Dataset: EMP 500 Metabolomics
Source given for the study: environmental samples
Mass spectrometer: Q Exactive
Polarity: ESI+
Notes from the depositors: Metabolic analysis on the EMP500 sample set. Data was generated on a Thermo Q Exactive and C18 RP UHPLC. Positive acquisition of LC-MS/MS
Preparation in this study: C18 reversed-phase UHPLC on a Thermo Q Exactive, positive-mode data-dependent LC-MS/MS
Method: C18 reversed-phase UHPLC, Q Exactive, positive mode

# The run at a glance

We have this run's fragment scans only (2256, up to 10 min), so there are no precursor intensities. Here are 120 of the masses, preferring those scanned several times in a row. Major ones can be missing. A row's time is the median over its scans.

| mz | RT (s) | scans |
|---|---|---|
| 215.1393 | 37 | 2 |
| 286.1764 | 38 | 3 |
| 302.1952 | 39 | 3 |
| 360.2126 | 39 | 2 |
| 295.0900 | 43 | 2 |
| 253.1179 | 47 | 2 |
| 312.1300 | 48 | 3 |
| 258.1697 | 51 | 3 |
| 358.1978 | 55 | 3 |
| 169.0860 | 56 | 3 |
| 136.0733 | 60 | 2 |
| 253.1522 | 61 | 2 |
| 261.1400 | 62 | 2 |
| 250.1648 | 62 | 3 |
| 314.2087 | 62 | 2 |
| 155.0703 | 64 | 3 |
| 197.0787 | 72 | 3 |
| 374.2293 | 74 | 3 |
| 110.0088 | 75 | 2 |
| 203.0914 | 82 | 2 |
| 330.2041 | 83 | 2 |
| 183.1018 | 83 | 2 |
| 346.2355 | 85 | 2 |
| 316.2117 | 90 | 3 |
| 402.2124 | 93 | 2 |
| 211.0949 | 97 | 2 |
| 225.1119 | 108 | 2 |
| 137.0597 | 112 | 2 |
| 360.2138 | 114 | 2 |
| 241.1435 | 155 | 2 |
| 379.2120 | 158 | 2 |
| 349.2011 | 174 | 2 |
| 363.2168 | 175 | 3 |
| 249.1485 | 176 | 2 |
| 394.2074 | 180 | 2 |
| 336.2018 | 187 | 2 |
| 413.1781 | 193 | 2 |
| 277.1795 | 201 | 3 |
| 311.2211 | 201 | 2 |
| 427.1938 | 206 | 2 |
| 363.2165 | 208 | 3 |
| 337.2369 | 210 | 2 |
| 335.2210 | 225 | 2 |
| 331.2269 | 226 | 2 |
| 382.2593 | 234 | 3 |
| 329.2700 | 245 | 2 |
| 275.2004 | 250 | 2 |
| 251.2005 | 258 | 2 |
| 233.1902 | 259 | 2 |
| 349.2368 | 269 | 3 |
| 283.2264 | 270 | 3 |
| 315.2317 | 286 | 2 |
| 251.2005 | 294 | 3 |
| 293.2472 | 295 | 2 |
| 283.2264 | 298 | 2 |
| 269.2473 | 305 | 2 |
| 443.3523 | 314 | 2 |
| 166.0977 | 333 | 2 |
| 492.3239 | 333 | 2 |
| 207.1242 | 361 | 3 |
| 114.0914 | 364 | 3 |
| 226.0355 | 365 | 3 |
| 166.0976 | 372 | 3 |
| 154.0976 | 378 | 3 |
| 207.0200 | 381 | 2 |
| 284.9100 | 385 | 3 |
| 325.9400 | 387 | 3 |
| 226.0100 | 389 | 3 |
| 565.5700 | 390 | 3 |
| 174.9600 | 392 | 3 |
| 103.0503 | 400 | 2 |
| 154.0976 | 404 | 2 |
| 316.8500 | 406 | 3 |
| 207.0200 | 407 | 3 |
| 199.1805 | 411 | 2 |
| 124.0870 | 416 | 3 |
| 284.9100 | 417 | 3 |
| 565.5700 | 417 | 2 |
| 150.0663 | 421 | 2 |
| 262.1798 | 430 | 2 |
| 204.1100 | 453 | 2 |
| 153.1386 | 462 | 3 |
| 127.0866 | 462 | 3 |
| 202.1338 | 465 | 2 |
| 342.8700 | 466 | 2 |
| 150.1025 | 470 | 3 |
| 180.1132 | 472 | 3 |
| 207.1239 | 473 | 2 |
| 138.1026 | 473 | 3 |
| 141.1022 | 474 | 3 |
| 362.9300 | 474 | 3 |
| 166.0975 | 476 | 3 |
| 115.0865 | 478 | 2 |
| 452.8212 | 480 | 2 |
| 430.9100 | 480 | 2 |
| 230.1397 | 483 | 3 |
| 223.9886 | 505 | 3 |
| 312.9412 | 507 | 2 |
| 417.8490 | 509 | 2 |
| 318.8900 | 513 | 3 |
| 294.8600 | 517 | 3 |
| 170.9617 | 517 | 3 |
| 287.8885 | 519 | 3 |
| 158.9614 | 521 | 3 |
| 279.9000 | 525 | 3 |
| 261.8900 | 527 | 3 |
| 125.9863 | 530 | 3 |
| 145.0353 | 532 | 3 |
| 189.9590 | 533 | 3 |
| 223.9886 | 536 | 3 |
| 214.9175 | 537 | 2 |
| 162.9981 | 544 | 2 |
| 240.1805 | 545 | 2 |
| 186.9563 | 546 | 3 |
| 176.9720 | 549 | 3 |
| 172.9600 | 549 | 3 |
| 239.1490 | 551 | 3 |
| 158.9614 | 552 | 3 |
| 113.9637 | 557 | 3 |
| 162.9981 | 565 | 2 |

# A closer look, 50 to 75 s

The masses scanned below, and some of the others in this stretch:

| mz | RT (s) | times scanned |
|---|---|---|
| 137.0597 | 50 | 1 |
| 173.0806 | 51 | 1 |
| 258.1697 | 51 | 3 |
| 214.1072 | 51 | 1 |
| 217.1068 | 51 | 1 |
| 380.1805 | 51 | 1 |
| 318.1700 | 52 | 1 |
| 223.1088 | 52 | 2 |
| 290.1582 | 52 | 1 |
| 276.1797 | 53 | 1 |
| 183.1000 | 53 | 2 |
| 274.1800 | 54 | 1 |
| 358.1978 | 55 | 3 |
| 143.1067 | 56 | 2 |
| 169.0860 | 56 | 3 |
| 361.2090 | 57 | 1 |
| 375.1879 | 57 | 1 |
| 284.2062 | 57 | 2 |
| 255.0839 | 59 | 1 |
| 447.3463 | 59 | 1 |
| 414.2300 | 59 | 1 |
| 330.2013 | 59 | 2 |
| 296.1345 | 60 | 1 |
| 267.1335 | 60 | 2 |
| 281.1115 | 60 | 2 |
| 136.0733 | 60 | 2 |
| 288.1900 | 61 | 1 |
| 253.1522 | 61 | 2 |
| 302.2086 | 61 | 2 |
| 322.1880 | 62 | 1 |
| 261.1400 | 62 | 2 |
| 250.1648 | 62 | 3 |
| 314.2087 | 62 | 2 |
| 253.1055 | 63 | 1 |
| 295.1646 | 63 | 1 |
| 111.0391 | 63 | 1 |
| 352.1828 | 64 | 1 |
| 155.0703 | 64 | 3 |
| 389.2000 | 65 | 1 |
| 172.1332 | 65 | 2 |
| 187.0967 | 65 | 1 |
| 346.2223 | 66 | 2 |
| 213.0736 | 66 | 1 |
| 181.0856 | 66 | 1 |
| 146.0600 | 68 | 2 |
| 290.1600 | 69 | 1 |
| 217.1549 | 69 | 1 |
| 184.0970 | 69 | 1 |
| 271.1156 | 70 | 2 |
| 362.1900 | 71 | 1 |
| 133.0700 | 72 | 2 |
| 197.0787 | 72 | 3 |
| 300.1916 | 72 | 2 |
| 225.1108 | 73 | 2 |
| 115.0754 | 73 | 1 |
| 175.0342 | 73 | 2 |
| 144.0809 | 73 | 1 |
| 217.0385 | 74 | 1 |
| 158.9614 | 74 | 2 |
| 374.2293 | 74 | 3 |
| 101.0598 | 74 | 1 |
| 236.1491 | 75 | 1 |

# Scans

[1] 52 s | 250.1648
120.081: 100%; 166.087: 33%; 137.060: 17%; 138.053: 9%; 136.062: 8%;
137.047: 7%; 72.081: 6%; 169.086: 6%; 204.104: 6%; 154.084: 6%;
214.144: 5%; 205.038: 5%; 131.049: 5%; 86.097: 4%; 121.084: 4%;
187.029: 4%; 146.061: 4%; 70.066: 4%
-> C11H24NO5+; most likely C11H23NO5 as [M+H]+. No structure assigned. This scan alone may not settle the call.
Peak assignments: m/z 214.144 C11H20NO3+; m/z 169.086 C9H13O3+; m/z 166.087 C9H12NO2+; m/z 137.060 C8H9O2+; m/z 131.049 C9H7O+; m/z 120.081 C8H10N+; m/z 86.097 C5H12N+; m/z 72.081 C4H10N+

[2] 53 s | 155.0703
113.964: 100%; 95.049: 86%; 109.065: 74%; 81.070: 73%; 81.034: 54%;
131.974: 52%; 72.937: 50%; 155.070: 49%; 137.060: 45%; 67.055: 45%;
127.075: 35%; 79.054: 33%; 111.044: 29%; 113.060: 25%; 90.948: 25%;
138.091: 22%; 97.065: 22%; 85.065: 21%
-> Ion formula C8H11O3+; adduct and structure open.
Peak assignments: m/z 155.070 precursor; m/z 137.060 C8H9O2+; m/z 127.075 C7H11O2+; m/z 113.060 C6H9O2+; m/z 111.044 C6H7O2+; m/z 109.065 C7H9O+; m/z 97.065 C6H9O+; m/z 95.049 C6H7O+; m/z 85.065 C5H9O+; m/z 81.070 C6H9+; m/z 81.034 C5H5O+; m/z 79.054 C6H7+; m/z 67.055 C5H7+

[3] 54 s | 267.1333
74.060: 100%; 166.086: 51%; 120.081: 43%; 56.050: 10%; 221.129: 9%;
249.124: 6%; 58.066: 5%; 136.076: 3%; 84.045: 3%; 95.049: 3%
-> [M+H]+ of H-Thr-Phe-OH (C13H18N2O4); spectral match. C(=O)(O)C(Cc1ccccc1)NC(=O)C(N)C(C)O.
Peak assignments: m/z 249.124 C13H17N2O3+; m/z 221.129 C12H17N2O2+; m/z 166.086 C9H12NO2+ from *NC(Cc1ccccc1)C(=O)O; m/z 136.076 C8H10NO+; m/z 120.081 C8H10N+ phenylalanine immonium; m/z 84.045 C4H6NO+; m/z 74.060 C3H8NO+; m/z 58.066 C3H8N+; m/z 56.050 C3H6N+

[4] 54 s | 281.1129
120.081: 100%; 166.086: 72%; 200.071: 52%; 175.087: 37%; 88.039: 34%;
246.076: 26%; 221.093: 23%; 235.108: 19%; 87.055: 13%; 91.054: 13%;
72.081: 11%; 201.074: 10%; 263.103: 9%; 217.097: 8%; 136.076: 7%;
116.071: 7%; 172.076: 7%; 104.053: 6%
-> Level 2: Asp-Phe | C13H16N2O5 | [M+H]+ | NC(CC(=O)O)C(O)=NC(Cc1ccccc1)C(=O)O.
Peak assignments: m/z 263.103 C13H15N2O4+; m/z 246.076 C13H12NO4+; m/z 235.108 C12H15N2O3+; m/z 221.093 C11H13N2O3+ from *C(N)C(O)=NC(Cc1ccccc1)C(=O)O; m/z 217.097 C12H13N2O2+; m/z 200.071 C12H10NO2+; m/z 175.087 C10H11N2O+; m/z 172.076 C11H10NO+; m/z 166.086 C9H12NO2+; m/z 120.081 C8H10N+ phenylalanine immonium; m/z 91.054 C7H7+ benzyl/tropylium; m/z 88.039 C3H6NO2+

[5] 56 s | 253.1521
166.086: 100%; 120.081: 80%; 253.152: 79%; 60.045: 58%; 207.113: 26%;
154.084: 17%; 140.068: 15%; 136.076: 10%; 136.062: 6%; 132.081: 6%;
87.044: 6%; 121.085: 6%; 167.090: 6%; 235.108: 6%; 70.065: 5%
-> C11H22N2NaO3+; most likely C11H22N2O3 as [M+Na]+. No structure assigned.
Peak assignments: m/z 253.152 precursor; m/z 166.086 C9H12NO2+; m/z 154.084 C6H13NNaO2+; m/z 140.068 C5H11NNaO2+; m/z 136.076 C8H10NO+; m/z 132.081 C9H10N+; m/z 120.081 C8H10N+; m/z 87.044 C4H7O2+; m/z 70.065 C4H8N+; m/z 60.045 C2H6NO+

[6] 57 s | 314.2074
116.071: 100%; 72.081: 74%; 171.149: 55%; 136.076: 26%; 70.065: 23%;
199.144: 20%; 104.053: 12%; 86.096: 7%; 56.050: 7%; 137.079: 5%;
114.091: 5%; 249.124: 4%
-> Tentatively Val-Val-Pro, CC(C)C(N)C(=O)NC(C(=O)N1CCCC1C(=O)O)C(C)C or a related isomer (C15H27N3O4, [M+H]+). Likely class: Carboxylic acids and derivatives.
Peak assignments: m/z 199.144 C10H19N2O2+; m/z 171.149 C9H19N2O+; m/z 136.076 C8H10NO+; m/z 116.071 C5H10NO2+; m/z 114.091 C6H12NO+; m/z 86.096 C5H12N+; m/z 72.081 C4H10N+; m/z 70.065 C4H8N+; m/z 56.050 C3H6N+

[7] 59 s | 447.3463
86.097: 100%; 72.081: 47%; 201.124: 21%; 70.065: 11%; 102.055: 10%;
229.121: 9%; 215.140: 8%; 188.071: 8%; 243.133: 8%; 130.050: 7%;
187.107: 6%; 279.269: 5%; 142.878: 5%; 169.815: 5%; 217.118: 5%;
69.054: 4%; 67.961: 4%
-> Low-mass fragments fit 130.050 C5H8NO3+, 102.055 C4H8NO2+, 86.097 C5H12N+, 72.081 C4H10N+, 70.065 C4H8N+. Possible markers: 86.097 (leucine or isoleucine immonium).

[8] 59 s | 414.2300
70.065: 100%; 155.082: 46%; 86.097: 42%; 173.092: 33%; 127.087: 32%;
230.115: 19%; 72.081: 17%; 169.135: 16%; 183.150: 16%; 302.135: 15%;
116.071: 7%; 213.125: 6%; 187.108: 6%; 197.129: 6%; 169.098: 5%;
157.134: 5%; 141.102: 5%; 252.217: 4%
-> Low-mass fragments fit 173.092 C7H13N2O3+, 169.135 C9H17N2O+, 157.134 C8H17N2O+, 116.071 C5H10NO2+, 86.097 C5H12N+, 72.081 C4H10N+, 70.065 C4H8N+. Possible markers: 86.097 (leucine or isoleucine immonium), 70.065 (proline immonium).

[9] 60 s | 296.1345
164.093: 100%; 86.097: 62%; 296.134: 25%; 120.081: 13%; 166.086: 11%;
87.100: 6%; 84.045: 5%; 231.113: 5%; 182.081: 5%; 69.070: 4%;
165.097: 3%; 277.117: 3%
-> C12H18N5O4+; most likely C12H17N5O4 as [M+H]+. No structure assigned.
Chance of each structure for C12H17N5O4 [M+H]+: N6,N6-Dimethyladenosine, CN(C)c1ncnc2c1ncn2C1OC(CO)C(O)C1O (0.21); n6-ethyladenosine, CCNc1ncnc2c1ncn2C1OC(CO)C(O)C1O (0.04); not listed (0.75)
Peak assignments: m/z 296.134 precursor; m/z 182.081 C9H12NO3+; m/z 166.086 C9H12NO2+; m/z 164.093 C7H10N5+; m/z 120.081 C8H10N+; m/z 86.097 C5H12N+; m/z 84.045 C4H6NO+

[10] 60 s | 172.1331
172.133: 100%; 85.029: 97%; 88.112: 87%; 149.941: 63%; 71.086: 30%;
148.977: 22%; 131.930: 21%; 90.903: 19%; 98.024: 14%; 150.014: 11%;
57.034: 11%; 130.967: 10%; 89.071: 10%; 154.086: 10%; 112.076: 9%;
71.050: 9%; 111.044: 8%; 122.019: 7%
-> C9H18NO2+; most likely C9H17NO2 as [M+H]+. No structure assigned.
Peak assignments: m/z 172.133 precursor; m/z 112.076 C6H10NO+; m/z 88.112 C5H14N+; m/z 85.029 C4H5O2+; m/z 71.086 C5H11+; m/z 71.050 C4H7O+; m/z 57.034 C3H5O+

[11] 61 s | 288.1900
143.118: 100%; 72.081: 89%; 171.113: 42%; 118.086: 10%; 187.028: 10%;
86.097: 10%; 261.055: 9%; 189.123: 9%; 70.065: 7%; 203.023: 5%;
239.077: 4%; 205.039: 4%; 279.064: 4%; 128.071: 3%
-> Ion formula probably C13H26N3O4+.
Peak assignments: m/z 189.123 C8H17N2O3+; m/z 171.113 C8H15N2O2+; m/z 143.118 C7H15N2O+; m/z 118.086 C5H12NO2+; m/z 86.097 C5H12N+; m/z 72.081 C4H10N+; m/z 70.065 C4H8N+

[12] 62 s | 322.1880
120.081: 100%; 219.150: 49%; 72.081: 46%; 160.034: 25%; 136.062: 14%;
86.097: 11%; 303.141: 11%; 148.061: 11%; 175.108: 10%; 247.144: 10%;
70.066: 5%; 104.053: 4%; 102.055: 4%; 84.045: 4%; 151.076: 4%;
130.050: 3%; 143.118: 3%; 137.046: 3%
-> Ion formula probably C15H24N5O3+. Another ion of the same compound would help confirm this.
Peak assignments: m/z 247.144 C14H19N2O2+; m/z 219.150 C13H19N2O+; m/z 175.108 C7H15N2O3+; m/z 136.062 C5H6N5+; m/z 120.081 C8H10N+; m/z 86.097 C5H12N+; m/z 72.081 C4H10N+; m/z 70.066 C4H8N+

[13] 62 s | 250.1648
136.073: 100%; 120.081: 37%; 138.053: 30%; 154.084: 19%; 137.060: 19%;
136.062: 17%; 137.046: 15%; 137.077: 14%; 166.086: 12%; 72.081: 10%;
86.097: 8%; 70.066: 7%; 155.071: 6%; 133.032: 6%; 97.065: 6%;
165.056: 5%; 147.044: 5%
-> Formula candidates: C11H24NO5+ 0.19. Low-mass fragments fit 86.097 C5H12N+, 72.081 C4H10N+, 70.066 C4H8N+.

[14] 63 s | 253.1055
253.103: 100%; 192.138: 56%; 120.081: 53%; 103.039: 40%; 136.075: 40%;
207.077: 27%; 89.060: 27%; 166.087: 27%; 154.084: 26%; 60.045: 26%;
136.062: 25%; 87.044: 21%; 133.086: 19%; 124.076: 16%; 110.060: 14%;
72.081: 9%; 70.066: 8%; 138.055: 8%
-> Low-mass fragments fit 120.081 C8H10N+, 103.039 C4H7O3+, 89.060 C4H9O2+, 87.044 C4H7O2+, 72.081 C4H10N+, 70.066 C4H8N+, 60.045 C2H6NO+. Possible markers: 120.081 (phenylalanine immonium), 89.060 (polyethylene glycol unit).

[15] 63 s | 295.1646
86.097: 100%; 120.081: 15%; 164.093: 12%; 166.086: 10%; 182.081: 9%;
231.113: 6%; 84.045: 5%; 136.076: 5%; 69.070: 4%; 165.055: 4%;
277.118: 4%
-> Tentatively H-Leu-Tyr-OH, CC(C)CC(N)C(=O)NC(Cc1ccc(O)cc1)C(=O)O or a related isomer (C15H22N2O4, [M+H]+).
Peak assignments: m/z 231.113 C13H15N2O2+; m/z 182.081 C9H12NO3+; m/z 166.086 C9H12NO2+; m/z 136.076 C8H10NO+; m/z 120.081 C8H10N+; m/z 86.097 C5H12N+; m/z 84.045 C4H6NO+; m/z 69.070 C5H9+

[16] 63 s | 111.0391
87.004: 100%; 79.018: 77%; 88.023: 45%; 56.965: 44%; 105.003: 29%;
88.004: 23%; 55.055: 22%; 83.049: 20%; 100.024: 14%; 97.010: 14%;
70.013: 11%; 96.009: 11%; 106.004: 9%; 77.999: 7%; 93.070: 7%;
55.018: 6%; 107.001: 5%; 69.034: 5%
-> No annotation.

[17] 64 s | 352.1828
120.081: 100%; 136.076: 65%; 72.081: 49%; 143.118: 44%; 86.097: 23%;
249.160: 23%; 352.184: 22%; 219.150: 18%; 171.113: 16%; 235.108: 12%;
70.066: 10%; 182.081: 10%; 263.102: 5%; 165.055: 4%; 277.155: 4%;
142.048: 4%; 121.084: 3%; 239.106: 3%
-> Tentatively Ile-Pro-Thr, CCC(C)C(N)C(=O)N1CCCC1C(=O)NC(C(=O)O)C(C)O or a related isomer (C15H27N3O5, [M+Na]+). Another ion of the same compound would help confirm this.
Peak assignments: m/z 352.184 precursor; m/z 249.160 C14H21N2O2+; m/z 235.108 C12H15N2O3+; m/z 219.150 C13H19N2O+; m/z 182.081 C9H12NO3+; m/z 171.113 C8H15N2O2+; m/z 165.055 C9H9O3+; m/z 143.118 C7H15N2O+; m/z 136.076 C8H10NO+; m/z 120.081 C8H10N+; m/z 86.097 C5H12N+; m/z 72.081 C4H10N+; m/z 70.066 C4H8N+

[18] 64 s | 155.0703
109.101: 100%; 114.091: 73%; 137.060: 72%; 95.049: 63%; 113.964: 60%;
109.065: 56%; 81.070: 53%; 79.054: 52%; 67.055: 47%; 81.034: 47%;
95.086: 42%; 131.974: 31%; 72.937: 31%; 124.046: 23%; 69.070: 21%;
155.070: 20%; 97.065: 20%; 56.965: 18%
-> Ion formula C8H11O3+; adduct and structure open.
Peak assignments: m/z 155.070 precursor; m/z 137.060 C8H9O2+; m/z 109.065 C7H9O+; m/z 97.065 C6H9O+; m/z 95.049 C6H7O+; m/z 81.070 C6H9+; m/z 81.034 C5H5O+; m/z 79.054 C6H7+; m/z 69.070 C5H9+; m/z 67.055 C5H7+

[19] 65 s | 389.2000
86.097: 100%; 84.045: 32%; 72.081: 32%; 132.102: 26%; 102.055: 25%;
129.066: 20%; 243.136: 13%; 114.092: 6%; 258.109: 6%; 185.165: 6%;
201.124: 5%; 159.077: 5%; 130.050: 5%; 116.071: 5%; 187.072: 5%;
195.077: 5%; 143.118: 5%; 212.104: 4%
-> C16H29N4O7+; most likely C16H28N4O7 as [M+H]+. No structure assigned.
Chance of each structure for C16H28N4O7 [M+H]+: Gln-Glu-Ile, CCC(C)C(NC(=O)C(CCC(=O)O)NC(=O)C(N)CCC(N)=O)C(=O)O (0.06); Glu-Gln-Ile, CCC(C)C(NC(=O)C(CCC(N)=O)NC(=O)C(N)CCC(=O)O)C(=O)O (0.04); not listed (0.90)
Peak assignments: m/z 258.109 C10H16N3O5+; m/z 243.136 C11H19N2O4+; m/z 212.104 C9H14N3O3+; m/z 201.124 C9H17N2O3+; m/z 195.077 C9H11N2O3+; m/z 187.072 C7H11N2O4+; m/z 185.165 C10H21N2O+; m/z 159.077 C6H11N2O3+; m/z 143.118 C7H15N2O+; m/z 132.102 C6H14NO2+; m/z 130.050 C5H8NO3+; m/z 129.066 C5H9N2O2+; m/z 116.071 C5H10NO2+; m/z 114.092 C6H12NO+; m/z 102.055 C4H8NO2+; m/z 86.097 C5H12N+; m/z 84.045 C4H6NO+; m/z 72.081 C4H10N+

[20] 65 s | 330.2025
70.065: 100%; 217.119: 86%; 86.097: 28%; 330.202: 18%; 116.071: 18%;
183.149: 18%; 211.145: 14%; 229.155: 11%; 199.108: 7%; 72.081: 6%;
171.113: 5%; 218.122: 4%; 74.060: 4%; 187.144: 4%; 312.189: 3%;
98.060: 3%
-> Appears at about the same time as scan 17, and the two masses fit one molecule, C15H27N3O5, as [M+Na]+ there and [M+H]+ here. Tentatively Ile-Pro-Thr, CCC(C)C(N)C(=O)N1CCCC1C(=O)NC(C(=O)O)C(C)O or a related isomer (C15H27N3O5, [M+H]+).
Peak assignments: m/z 330.202 precursor; m/z 229.155 C11H21N2O3+; m/z 217.119 C9H17N2O4+; m/z 211.145 C11H19N2O2+; m/z 199.108 C9H15N2O3+; m/z 187.144 C9H19N2O2+; m/z 183.149 C10H19N2O+; m/z 171.113 C8H15N2O2+; m/z 116.071 C5H10NO2+; m/z 86.097 C5H12N+; m/z 74.060 C3H8NO+; m/z 72.081 C4H10N+; m/z 70.065 C4H8N+

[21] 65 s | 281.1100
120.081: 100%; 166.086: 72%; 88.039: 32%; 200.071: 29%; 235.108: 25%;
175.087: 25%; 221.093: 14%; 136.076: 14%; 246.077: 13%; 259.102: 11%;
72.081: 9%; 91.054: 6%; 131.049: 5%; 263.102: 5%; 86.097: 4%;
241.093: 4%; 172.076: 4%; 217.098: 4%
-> Low-mass fragments fit 120.081 C8H10N+, 91.054 C7H7+, 88.039 C3H6NO2+, 72.081 C4H10N+. Possible markers: 120.081 (phenylalanine immonium).

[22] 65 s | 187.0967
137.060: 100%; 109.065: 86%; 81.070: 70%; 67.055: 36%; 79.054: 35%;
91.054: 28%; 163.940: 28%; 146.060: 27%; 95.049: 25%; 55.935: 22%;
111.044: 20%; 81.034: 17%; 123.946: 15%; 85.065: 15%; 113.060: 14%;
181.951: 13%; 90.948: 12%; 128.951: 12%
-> Low-mass fragments fit 81.070 C6H9+, 79.054 C6H7+, 67.055 C5H7+.

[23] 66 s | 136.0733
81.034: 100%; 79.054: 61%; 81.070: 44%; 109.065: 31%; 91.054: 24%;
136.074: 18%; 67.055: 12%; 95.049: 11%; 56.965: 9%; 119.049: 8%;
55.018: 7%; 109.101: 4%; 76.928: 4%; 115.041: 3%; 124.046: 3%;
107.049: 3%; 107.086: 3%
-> Ion formula C6H11NNaO+; adduct and structure open. Another ion of the same compound would help confirm this.
Peak assignments: m/z 136.074 precursor; m/z 95.049 C6H7O+; m/z 81.070 C6H9+; m/z 81.034 C5H5O+; m/z 79.054 C6H7+; m/z 67.055 C5H7+; m/z 55.018 C3H3O+

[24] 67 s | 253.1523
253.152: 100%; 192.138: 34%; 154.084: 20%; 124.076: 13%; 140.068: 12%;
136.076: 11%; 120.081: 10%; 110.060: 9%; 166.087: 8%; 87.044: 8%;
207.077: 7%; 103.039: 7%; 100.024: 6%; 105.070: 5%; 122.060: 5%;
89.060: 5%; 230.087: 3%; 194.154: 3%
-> C11H22N2NaO3+; most likely C11H22N2O3 as [M+Na]+. No structure assigned. This scan alone may not settle the call.
Peak assignments: m/z 253.152 precursor; m/z 166.087 C9H12NO2+; m/z 154.084 C6H13NNaO2+; m/z 140.068 C5H11NNaO2+; m/z 136.076 C8H10NO+; m/z 124.076 C7H10NO+; m/z 122.060 C7H8NO+; m/z 120.081 C8H10N+; m/z 110.060 C6H8NO+; m/z 105.070 C8H9+; m/z 103.039 C4H7O3+; m/z 87.044 C4H7O2+

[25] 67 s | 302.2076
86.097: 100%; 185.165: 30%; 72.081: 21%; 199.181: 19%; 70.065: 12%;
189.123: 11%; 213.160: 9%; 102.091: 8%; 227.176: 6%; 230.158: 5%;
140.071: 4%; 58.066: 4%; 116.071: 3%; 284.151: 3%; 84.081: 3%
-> Tentatively Ile-Val-Ala, CCC(C)C(N)C(=O)NC(C(=O)NC(C)C(=O)O)C(C)C or a related isomer (C14H27N3O4, [M+H]+).
Chance of each structure for C14H27N3O4 [M+H]+: Ile-Val-Ala, CCC(C)C(N)C(=O)NC(C(=O)NC(C)C(=O)O)C(C)C (0.24); Val-Ile-Ala, CCC(C)C(NC(=O)C(N)C(C)C)C(=O)NC(C)C(=O)O (0.04); Leu-Val-Ala, CC(C)CC(N)C(=O)NC(C(=O)NC(C)C(=O)O)C(C)C (0.03); not listed (0.69)
Peak assignments: m/z 227.176 C12H23N2O2+; m/z 213.160 C11H21N2O2+; m/z 199.181 C11H23N2O+; m/z 189.123 C8H17N2O3+; m/z 185.165 C10H21N2O+; m/z 140.071 C7H10NO2+; m/z 102.091 C5H12NO+; m/z 86.097 C5H12N+; m/z 72.081 C4H10N+; m/z 70.065 C4H8N+; m/z 58.066 C3H8N+

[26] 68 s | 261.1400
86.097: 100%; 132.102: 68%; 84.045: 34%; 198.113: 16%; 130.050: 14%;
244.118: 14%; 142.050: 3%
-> Low-mass fragments fit 86.097 C5H12N+, 84.045 C4H6NO+. Possible markers: 86.097 (leucine or isoleucine immonium), 84.045 (glutamate or glutamine fragment).

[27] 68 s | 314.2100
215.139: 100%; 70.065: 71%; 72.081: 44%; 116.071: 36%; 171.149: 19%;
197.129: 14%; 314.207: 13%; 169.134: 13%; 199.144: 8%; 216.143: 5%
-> Low-mass fragments fit 116.071 C5H10NO2+, 72.081 C4H10N+, 70.065 C4H8N+. Possible markers: 70.065 (proline immonium).

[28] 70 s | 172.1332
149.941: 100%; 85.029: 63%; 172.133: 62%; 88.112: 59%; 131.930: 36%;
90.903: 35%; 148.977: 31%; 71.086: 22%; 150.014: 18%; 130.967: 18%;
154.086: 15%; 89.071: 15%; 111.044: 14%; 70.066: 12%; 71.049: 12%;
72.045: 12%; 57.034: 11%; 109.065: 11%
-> C9H18NO2+; most likely C9H17NO2 as [M+H]+. No structure assigned.

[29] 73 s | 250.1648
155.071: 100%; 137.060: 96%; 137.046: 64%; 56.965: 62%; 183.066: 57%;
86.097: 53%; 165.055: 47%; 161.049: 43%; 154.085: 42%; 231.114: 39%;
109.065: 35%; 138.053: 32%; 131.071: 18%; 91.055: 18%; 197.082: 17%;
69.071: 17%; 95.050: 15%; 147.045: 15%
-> Ion formula probably C11H24NO5+. Another ion of the same compound would help confirm this.
Peak assignments: m/z 155.071 C8H11O3+; m/z 137.060 C8H9O2+; m/z 131.071 C6H11O3+; m/z 109.065 C7H9O+; m/z 95.050 C6H7O+; m/z 91.055 C7H7+; m/z 86.097 C5H12N+; m/z 69.071 C5H9+

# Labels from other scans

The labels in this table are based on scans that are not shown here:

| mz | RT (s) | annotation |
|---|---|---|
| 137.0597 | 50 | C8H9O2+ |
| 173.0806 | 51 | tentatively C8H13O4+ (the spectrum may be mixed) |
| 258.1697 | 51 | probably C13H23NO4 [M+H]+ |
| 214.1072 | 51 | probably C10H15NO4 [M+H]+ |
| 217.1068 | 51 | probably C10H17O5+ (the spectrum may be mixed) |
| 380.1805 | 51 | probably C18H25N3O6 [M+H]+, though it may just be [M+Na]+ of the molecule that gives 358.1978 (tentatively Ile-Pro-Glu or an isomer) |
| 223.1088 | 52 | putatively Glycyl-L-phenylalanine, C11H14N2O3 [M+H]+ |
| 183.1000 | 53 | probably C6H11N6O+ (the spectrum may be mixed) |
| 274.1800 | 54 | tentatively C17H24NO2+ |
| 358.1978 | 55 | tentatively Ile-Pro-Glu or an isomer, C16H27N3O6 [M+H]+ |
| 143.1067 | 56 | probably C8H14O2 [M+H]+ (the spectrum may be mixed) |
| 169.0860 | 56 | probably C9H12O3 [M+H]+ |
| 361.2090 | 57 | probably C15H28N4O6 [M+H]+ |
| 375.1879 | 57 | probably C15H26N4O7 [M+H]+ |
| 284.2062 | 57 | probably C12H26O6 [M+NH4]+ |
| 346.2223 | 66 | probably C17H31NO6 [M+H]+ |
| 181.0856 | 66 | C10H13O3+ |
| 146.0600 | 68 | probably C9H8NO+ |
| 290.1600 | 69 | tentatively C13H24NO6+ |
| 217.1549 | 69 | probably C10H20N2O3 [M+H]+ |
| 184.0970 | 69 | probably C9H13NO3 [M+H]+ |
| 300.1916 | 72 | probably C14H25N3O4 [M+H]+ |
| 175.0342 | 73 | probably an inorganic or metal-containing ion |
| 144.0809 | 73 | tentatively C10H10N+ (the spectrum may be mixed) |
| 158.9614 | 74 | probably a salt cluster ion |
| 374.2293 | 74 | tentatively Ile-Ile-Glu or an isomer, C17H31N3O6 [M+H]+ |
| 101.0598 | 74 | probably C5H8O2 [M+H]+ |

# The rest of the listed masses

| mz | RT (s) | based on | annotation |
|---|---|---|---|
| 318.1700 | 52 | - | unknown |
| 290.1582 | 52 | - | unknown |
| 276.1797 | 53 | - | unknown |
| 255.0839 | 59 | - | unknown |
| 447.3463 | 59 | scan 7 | unknown |
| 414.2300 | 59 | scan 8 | unknown |
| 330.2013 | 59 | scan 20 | tentatively Ile-Pro-Thr or an isomer, C15H27N3O5 [M+H]+ |
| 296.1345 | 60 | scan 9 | probably C12H17N5O4 [M+H]+ |
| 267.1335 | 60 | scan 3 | putatively H-Thr-Phe-OH, C13H18N2O4 [M+H]+ |
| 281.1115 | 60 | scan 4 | putatively Asp-Phe, C13H16N2O5 [M+H]+ |
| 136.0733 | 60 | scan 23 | probably C6H11NNaO+ |
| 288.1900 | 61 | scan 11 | tentatively C13H26N3O4+ |
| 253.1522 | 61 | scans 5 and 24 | probably C11H22N2O3 [M+Na]+ |
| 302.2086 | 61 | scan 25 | tentatively Ile-Val-Ala or an isomer, C14H27N3O4 [M+H]+ |
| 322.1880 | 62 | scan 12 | tentatively C15H24N5O3+ |
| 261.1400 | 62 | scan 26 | unknown |
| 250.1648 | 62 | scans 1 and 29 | probably C11H23NO5 [M+H]+ |
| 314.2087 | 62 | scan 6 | tentatively Val-Val-Pro or an isomer, C15H27N3O4 [M+H]+ |
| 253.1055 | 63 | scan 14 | unknown |
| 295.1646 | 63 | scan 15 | tentatively H-Leu-Tyr-OH or an isomer, C15H22N2O4 [M+H]+ |
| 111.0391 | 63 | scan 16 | unknown |
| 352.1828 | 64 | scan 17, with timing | probably [M+Na]+ of the molecule that gives 330.2013 (tentatively Ile-Pro-Thr or an isomer) |
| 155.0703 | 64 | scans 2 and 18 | C8H11O3+ |
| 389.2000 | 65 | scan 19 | probably C16H28N4O7 [M+H]+ |
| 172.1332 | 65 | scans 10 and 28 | probably C9H17NO2 [M+H]+ |
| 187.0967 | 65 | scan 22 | unknown |
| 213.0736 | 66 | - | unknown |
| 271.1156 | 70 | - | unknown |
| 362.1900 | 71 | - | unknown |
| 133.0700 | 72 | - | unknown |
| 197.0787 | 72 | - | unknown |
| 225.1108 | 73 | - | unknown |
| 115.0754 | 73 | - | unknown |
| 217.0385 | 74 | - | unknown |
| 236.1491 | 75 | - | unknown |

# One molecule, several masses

- At 59 s, 2 masses probably come from one molecule, tentatively Ile-Pro-Thr or an isomer (C15H27N3O5): 330.2013 [M+H]+ and 352.1828 [M+Na]+.